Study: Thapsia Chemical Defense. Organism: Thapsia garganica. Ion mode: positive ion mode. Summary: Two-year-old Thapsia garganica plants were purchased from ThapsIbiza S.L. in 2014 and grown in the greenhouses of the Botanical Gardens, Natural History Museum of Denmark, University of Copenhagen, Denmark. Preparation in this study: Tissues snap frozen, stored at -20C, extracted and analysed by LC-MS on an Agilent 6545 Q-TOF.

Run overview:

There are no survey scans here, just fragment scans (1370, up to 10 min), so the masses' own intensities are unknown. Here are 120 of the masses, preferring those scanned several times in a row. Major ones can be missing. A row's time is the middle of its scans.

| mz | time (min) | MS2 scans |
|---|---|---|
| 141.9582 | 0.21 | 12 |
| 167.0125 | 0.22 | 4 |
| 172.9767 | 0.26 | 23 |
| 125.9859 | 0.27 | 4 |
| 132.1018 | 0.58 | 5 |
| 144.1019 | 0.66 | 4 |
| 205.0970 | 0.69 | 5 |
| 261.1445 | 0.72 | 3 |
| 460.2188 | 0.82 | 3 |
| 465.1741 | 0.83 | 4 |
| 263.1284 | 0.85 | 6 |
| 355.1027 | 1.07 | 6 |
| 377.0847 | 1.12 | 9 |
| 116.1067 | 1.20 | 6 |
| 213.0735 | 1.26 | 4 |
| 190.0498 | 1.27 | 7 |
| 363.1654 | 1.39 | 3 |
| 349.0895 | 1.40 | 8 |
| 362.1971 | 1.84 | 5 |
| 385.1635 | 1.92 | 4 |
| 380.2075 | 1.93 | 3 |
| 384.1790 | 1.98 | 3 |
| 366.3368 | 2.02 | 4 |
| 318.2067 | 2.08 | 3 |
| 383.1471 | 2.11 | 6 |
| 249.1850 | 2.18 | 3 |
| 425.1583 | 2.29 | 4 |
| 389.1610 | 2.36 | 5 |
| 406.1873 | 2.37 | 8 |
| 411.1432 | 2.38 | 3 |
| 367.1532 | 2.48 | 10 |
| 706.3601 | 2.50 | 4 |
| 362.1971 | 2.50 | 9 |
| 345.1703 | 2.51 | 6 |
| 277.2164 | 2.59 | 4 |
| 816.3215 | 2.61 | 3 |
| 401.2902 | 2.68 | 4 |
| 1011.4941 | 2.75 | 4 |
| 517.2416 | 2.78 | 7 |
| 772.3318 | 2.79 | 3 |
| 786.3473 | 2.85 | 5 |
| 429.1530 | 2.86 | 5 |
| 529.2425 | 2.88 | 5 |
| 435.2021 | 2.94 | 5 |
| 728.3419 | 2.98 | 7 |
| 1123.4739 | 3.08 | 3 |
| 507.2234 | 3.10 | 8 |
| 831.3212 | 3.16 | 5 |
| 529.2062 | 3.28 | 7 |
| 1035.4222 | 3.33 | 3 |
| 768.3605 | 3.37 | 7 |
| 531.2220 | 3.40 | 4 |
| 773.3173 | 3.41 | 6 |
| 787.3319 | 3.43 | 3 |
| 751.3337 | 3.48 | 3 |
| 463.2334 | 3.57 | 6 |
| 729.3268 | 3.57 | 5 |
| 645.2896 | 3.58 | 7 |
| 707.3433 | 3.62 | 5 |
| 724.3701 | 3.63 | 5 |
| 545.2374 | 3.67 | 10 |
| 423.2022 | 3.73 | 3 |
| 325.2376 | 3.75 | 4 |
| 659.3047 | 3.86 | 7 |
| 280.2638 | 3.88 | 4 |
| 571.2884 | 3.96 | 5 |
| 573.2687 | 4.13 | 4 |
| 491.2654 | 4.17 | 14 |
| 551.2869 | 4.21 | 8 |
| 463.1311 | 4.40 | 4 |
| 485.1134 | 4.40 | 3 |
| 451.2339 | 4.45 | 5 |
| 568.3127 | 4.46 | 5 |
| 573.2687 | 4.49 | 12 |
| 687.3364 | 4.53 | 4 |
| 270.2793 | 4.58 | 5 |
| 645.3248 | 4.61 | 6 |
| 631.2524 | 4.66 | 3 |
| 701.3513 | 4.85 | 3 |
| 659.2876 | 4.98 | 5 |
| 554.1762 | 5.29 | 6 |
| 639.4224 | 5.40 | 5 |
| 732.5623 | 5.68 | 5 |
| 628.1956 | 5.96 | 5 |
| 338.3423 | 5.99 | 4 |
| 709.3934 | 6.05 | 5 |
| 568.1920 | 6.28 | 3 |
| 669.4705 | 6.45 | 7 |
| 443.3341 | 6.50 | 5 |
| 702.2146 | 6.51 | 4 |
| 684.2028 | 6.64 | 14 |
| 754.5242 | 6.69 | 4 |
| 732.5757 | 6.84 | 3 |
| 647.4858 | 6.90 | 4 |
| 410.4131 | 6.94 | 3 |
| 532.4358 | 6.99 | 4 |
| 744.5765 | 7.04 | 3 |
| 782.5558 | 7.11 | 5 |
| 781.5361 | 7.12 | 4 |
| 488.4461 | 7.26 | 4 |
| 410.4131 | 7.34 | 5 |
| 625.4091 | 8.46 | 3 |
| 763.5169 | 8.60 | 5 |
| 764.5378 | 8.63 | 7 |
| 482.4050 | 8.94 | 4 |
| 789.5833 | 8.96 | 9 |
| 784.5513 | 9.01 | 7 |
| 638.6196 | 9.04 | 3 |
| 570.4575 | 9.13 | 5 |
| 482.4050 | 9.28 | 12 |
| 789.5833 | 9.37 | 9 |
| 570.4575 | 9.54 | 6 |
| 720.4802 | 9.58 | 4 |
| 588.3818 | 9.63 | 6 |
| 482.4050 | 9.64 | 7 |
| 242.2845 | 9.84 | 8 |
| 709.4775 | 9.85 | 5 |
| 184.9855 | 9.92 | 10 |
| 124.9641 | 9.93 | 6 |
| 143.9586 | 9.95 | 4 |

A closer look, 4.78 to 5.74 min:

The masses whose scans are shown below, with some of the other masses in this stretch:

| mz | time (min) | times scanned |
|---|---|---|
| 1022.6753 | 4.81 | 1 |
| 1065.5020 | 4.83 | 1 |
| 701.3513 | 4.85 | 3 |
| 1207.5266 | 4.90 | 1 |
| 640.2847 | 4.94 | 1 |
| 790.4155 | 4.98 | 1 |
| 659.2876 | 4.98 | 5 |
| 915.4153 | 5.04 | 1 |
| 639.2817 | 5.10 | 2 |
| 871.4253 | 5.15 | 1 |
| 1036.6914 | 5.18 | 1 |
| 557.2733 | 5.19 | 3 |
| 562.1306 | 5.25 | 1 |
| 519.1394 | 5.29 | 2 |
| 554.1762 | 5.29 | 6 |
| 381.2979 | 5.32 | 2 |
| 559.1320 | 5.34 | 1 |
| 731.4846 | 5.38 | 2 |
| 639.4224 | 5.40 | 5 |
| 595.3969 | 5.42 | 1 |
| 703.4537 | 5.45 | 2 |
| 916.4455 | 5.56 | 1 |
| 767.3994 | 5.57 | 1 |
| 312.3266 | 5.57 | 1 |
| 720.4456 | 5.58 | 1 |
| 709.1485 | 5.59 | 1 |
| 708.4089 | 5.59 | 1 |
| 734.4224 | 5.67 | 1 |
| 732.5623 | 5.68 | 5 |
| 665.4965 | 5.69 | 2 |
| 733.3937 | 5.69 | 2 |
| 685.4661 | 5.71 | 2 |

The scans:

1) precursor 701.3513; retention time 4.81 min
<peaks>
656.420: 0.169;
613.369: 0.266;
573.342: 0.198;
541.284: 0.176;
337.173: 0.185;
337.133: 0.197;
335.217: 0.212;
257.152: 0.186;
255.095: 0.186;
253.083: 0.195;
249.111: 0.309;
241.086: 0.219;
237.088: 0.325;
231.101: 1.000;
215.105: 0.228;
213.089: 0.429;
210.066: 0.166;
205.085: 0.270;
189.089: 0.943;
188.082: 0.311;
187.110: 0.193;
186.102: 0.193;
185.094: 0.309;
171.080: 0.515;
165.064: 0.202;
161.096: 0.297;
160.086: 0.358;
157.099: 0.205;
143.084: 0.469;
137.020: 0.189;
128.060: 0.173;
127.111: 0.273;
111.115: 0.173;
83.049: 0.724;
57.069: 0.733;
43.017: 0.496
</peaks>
Ion formula probably C36H54NaO12+. A better scan would help confirm this.
Annotated peaks: 43.017 C2H3O+; 57.069 C4H9+; 83.049 C5H7O+; 127.111 C8H15O+; 137.020 C5H6NaO3+; 143.084 C11H11+; 161.096 C11H13O+; 171.080 C12H11O+; 186.102 C13H14O+•; 188.082 C12H12O2+•; 189.089 C10H14NaO2+; 205.085 C12H13O3+; 231.101 C14H15O3+; 237.088 C14H14NaO2+; 241.086 C15H13O3+; 249.111 C14H17O4+; 335.217 C18H32NaO4+

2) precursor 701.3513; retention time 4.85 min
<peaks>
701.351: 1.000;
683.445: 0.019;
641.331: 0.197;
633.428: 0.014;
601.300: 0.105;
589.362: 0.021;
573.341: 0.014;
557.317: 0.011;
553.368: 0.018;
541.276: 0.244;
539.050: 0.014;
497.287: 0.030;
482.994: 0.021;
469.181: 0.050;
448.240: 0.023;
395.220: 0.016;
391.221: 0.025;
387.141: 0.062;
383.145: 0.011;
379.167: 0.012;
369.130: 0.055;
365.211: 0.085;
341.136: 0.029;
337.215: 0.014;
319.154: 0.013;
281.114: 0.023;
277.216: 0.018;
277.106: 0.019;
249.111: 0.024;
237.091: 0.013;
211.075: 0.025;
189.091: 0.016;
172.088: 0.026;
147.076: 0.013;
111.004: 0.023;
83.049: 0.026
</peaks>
Ion C36H54NaO12+, likely [M+Na]+ of C36H54O12; structure open.
Annotated peaks: 83.049 C5H7O+; 172.088 C12H12O+•; 189.091 C12H13O2+; 211.075 C14H11O2+; 237.091 C16H13O2+; 277.106 C15H17O5+; 277.216 C18H29O2+; 281.114 C16H18NaO3+; 319.154 C18H23O5+; 365.211 C24H29O3+; 391.221 C24H32NaO3+; 469.181 C24H30NaO8+; 701.351 C36H54NaO12+ precursor
Chance of each structure for C36H54O12 [M+Na]+: CC=C(C)C(=O)OC1C(C)=C2C(C1OC(=O)CCCCCCCCC)C(C)(OC(C)=O)CC(OC(=O)CCC)C1(O)C2OC(=O)C1(C)O (in silico), p=11%; CC=C(C)C(=O)OC1C(C)=C2C(C1OC(=O)CCCCCCC)C(C)(OC(=O)CCC)CC(OC(=O)CCC)C1(O)C2OC(=O)C1(C)O, p=9%; CC=C(C)C(=O)OC1C(C)=C2C(C1OC(=O)CCCCC(C)CC)C(C)(OC(C)=O)CC(OC(=O)C(C)CC)C1(O)C2OC(=O)C1(C)O, p=6%; none of these, p=74%

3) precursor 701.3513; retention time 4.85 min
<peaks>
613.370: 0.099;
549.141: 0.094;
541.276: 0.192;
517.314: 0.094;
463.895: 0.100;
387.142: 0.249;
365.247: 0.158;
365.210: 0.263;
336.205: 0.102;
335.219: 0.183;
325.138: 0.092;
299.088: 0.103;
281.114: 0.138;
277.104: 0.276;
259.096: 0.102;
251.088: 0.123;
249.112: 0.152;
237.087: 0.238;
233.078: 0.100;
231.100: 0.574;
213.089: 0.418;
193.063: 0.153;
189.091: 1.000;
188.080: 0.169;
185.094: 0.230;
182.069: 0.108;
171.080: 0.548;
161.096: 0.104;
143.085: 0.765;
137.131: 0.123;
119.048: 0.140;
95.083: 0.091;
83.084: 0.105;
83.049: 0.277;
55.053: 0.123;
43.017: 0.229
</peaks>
Ion formula probably C36H54NaO12+. A better scan would help confirm this.
Annotated peaks: 43.017 C2H3O+; 55.053 C4H7+; 83.049 C5H7O+; 83.084 C6H11+; 119.048 C8H7O+; 137.131 C10H17+; 143.085 C11H11+; 161.096 C11H13O+; 171.080 C12H11O+; 182.069 C11H11NaO+•; 185.094 C11H14NaO+; 188.080 C10H13NaO2+•; 189.091 C12H13O2+; 193.063 C12H10NaO+; 233.078 C11H14NaO4+; 237.087 C14H14NaO2+; 249.112 C14H17O4+; 251.088 C11H16NaO5+; 259.096 C15H15O4+; 277.104 C13H18NaO5+; 299.088 C15H16NaO5+; 336.205 C21H29NaO2+•; 365.247 C25H33O2+

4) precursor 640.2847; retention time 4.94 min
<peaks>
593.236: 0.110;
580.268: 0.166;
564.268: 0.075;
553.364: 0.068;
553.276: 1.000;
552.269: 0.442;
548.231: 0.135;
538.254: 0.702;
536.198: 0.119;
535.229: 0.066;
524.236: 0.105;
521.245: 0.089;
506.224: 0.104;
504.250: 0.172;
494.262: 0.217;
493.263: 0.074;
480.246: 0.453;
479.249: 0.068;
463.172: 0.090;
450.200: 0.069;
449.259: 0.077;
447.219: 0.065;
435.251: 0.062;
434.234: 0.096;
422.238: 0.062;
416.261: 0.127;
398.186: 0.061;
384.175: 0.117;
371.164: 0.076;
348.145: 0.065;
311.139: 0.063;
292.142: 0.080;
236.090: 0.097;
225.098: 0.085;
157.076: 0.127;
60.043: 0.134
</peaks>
Small ions: 157.076 C10H9N2+, 60.043 C2H6NO+.

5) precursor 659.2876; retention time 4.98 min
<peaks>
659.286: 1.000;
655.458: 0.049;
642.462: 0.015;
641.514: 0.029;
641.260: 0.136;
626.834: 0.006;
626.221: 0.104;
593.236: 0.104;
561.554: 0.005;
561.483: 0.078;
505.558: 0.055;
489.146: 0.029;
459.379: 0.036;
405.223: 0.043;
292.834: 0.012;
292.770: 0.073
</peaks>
Ion formula probably C33H50NaO8P2+. This ion alone may not settle the call.

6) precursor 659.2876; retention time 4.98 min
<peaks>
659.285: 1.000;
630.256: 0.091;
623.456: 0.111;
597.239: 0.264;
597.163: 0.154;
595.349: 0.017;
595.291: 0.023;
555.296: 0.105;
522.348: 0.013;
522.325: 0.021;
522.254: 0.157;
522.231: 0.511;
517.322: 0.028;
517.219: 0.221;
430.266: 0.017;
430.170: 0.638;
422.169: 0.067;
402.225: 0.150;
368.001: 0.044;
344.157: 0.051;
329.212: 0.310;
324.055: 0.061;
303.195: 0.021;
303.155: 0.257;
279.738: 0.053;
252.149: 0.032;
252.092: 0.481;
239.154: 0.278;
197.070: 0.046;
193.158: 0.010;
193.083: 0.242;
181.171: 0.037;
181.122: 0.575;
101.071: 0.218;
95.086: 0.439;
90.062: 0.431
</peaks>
Small ions: 101.071 C4H9N2O+, 95.086 C7H11+.

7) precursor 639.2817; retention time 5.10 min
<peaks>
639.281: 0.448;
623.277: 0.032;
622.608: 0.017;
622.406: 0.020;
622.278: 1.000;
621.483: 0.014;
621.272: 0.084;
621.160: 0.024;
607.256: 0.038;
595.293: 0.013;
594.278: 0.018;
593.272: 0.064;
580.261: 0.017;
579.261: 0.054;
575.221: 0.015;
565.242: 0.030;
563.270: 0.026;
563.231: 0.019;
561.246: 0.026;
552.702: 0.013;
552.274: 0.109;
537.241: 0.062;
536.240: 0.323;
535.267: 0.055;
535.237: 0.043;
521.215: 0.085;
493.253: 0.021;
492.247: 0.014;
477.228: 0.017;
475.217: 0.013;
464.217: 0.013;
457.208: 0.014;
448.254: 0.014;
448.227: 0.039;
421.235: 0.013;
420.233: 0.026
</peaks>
Ion formula probably C36H39N4O7+.
Annotated peaks: 521.215 C31H29N4O4+; 537.241 C33H33N2O5+; 552.274 C35H38NO5+ loss of CHN3O2; 579.261 C34H35N4O5+ loss of C2H4O2; 593.272 C35H37N4O5+ loss of CH2O2; 621.272 C36H37N4O6+ loss of H2O; 622.278 C36H38N4O6+•; 639.281 C36H39N4O7+ precursor
Chance of each structure for C36H38N4O7 [M+H]+: CCC1=C(C)C2=NC1=CC1=NC3=C(C4=NC(=CC5=NC(=C2)C(CC)=C5C)C(C)C4CCC(=O)OC)C(O)(C(=O)OC)OC(=O)C3=C1C (in silico), p=8%; C=CC1=C(C)C2=NC1=CC1=NC(=CC3=NC4=C(C5=NC(=C2)C(C)C5CC(O)C(=O)OC)C(O)(C(=O)OC)C(O)C4=C3C)C(CC)=C1C (in silico), p=3%; none of these, p=89%

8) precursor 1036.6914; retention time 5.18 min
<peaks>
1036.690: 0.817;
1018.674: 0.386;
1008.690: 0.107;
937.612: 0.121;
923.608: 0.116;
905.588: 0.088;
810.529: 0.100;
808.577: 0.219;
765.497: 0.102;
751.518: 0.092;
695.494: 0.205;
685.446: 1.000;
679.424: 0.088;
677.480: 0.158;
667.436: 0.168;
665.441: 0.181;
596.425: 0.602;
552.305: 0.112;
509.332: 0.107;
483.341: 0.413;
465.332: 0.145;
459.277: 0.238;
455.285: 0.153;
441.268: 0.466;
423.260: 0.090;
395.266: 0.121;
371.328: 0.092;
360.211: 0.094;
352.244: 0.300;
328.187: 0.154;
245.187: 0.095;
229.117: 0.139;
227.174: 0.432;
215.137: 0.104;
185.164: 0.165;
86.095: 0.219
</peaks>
Tentatively CCC(C)CCCCCCCC1CC(=O)NC(CCC(=O)OC)C(=O)NC(CC(C)C)C(=O)NC(CC(C)C)C(=O)NC(C(C)C)C(=O)NC(CC(=O)O)C(=O)NC(CC(C)C)C(=O)NC(CC(C)C)C(=O)O1 or a related isomer (C53H93N7O13, [M+H]+). Class: Peptidomimetics.
Annotated peaks: 86.095 C5H12N+; 185.164 C10H21N2O+; 227.174 C12H23N2O2+; 229.117 C10H17N2O4+; 245.187 C12H25N2O3+; 937.612 C49H85N4O13+ loss of C4H9N3; 1008.690 C52H94N7O12+ loss of CO; 1018.674 C53H92N7O12+ loss of H2O; 1036.690 C53H94N7O13+ precursor

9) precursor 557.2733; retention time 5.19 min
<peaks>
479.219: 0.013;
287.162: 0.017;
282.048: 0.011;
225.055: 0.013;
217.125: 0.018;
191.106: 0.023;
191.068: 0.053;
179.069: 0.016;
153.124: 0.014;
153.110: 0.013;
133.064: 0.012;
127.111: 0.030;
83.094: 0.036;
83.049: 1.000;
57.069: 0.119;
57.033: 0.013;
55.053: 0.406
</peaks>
Ion formula probably C29H42NaO9+. A better scan would help confirm this.
Annotated peaks: 55.053 C4H7+; 57.069 C4H9+; 83.049 C5H7O+

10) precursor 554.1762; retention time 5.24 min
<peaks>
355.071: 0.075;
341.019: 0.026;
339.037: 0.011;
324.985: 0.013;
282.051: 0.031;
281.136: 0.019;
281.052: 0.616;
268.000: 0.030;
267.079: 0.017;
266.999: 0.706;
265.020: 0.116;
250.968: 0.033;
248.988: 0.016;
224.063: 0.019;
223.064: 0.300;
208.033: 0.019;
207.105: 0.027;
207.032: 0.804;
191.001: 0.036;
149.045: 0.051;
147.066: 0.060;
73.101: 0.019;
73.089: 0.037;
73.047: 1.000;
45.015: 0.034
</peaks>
Reads as siloxane background ion.

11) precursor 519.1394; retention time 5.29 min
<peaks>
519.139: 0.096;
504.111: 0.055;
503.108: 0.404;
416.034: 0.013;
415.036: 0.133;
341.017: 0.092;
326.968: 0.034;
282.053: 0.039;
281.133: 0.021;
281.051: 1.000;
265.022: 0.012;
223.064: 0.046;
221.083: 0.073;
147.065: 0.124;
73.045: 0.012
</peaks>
Reads as siloxane background ion.

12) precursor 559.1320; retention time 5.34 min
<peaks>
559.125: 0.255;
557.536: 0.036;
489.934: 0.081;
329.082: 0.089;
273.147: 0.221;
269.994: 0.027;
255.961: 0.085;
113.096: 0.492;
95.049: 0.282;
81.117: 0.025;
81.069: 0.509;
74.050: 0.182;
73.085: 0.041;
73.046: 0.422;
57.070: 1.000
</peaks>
Small ions: 57.070 C4H9+. Formula candidates: C23H27O16+, score 0.20.

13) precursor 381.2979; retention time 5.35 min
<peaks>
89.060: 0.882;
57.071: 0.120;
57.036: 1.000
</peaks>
Ion formula C21H42NaO4+; adduct and structure open. This ion alone may not settle the call.

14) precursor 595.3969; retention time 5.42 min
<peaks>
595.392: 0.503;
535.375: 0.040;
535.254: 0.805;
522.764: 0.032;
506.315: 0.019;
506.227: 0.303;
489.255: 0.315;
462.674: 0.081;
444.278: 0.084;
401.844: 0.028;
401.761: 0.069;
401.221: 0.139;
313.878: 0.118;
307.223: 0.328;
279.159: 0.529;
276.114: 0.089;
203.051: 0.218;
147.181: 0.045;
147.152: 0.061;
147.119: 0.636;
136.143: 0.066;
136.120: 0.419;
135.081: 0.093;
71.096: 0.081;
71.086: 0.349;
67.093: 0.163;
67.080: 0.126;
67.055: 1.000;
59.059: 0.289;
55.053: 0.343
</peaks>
Small ions: 71.086 C5H11+, 67.055 C5H7+.

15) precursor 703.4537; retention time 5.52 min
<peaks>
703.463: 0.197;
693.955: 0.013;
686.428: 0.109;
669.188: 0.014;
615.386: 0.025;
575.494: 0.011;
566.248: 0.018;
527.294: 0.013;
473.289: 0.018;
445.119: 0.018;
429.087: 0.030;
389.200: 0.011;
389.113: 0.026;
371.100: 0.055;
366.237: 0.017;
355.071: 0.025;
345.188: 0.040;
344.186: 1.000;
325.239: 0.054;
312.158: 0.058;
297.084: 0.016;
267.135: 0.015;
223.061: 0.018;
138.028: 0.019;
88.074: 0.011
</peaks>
Neutral losses: NH3 to 686.428. Formula candidates: C39H63N2O9+, score 0.22.

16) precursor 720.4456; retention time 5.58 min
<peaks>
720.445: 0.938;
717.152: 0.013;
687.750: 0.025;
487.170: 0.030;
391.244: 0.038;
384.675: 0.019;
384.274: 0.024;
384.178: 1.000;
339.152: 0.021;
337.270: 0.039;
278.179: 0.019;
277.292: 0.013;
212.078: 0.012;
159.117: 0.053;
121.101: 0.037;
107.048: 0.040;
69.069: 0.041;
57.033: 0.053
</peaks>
Small ions: 159.117 C12H15+, 57.033 C3H5O+.

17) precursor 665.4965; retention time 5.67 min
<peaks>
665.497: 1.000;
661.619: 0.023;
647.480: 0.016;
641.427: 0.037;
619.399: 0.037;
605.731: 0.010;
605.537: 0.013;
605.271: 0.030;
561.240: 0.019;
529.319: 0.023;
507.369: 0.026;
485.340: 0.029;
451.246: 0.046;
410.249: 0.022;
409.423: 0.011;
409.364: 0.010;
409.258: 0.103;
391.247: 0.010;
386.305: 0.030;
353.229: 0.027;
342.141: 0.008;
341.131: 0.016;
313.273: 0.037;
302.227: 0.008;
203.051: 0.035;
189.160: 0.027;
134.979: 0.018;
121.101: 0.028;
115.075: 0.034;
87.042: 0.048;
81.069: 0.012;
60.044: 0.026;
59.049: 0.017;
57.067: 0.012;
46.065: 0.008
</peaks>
Ion formula probably C37H70NaO8+. A better scan would help confirm this.

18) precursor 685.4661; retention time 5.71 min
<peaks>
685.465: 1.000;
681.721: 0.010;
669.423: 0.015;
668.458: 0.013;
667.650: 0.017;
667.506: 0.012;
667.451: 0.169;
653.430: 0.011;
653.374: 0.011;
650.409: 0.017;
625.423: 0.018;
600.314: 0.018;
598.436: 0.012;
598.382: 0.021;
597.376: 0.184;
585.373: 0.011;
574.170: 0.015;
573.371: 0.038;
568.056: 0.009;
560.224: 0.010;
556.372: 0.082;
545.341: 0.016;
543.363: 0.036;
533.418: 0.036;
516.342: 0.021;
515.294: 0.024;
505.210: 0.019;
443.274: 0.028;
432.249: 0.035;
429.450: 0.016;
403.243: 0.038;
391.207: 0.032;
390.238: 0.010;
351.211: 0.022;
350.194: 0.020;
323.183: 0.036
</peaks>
Neutral losses: H2O to 667.451. Formula candidates: C34H70O11P+, score 0.12.

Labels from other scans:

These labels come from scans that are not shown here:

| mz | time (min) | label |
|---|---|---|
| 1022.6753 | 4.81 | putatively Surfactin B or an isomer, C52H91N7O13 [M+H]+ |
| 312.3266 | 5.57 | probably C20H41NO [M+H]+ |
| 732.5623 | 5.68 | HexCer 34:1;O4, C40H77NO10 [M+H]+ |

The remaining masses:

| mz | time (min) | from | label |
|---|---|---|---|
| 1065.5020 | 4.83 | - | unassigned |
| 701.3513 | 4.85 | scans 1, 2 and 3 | probably C36H54O12 [M+Na]+ |
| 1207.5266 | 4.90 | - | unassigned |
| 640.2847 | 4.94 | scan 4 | unassigned |
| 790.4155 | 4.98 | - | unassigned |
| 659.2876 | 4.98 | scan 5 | tentatively C33H50NaO8P2+ |
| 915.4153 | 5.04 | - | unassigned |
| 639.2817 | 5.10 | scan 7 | tentatively C36H39N4O7+ |
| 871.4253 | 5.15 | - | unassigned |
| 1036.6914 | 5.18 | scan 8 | tentatively CCC(C)CCCCCCCC1CC(=O)NC(CCC(=O)OC)C(=O)NC(CC(C)C)C(=O)NC(CC(C)C)C(=O)NC(C(C)C)C(=O)NC(CC(=O)O)C(=O)NC(CC(C)C)C(=O)NC(CC(C)C)C(=O)O1 or an isomer, C53H93N7O13 [M+H]+ |
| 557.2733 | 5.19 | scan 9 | tentatively C29H42NaO9+ |
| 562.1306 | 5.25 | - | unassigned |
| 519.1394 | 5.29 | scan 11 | probably a siloxane background ion |
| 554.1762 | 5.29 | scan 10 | probably a siloxane background ion |
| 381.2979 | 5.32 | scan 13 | probably C21H42NaO4+ |
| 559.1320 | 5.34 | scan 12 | unassigned |
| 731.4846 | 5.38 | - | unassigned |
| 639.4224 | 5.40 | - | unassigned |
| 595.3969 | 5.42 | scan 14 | unassigned |
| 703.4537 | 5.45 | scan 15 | unassigned |
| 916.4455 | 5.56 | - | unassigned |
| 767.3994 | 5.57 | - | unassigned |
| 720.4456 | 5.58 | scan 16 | unassigned |
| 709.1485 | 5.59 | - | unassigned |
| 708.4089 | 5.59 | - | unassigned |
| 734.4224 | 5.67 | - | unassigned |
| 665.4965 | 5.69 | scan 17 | tentatively C37H70NaO8+ |
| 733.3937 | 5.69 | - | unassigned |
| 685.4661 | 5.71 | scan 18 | unassigned |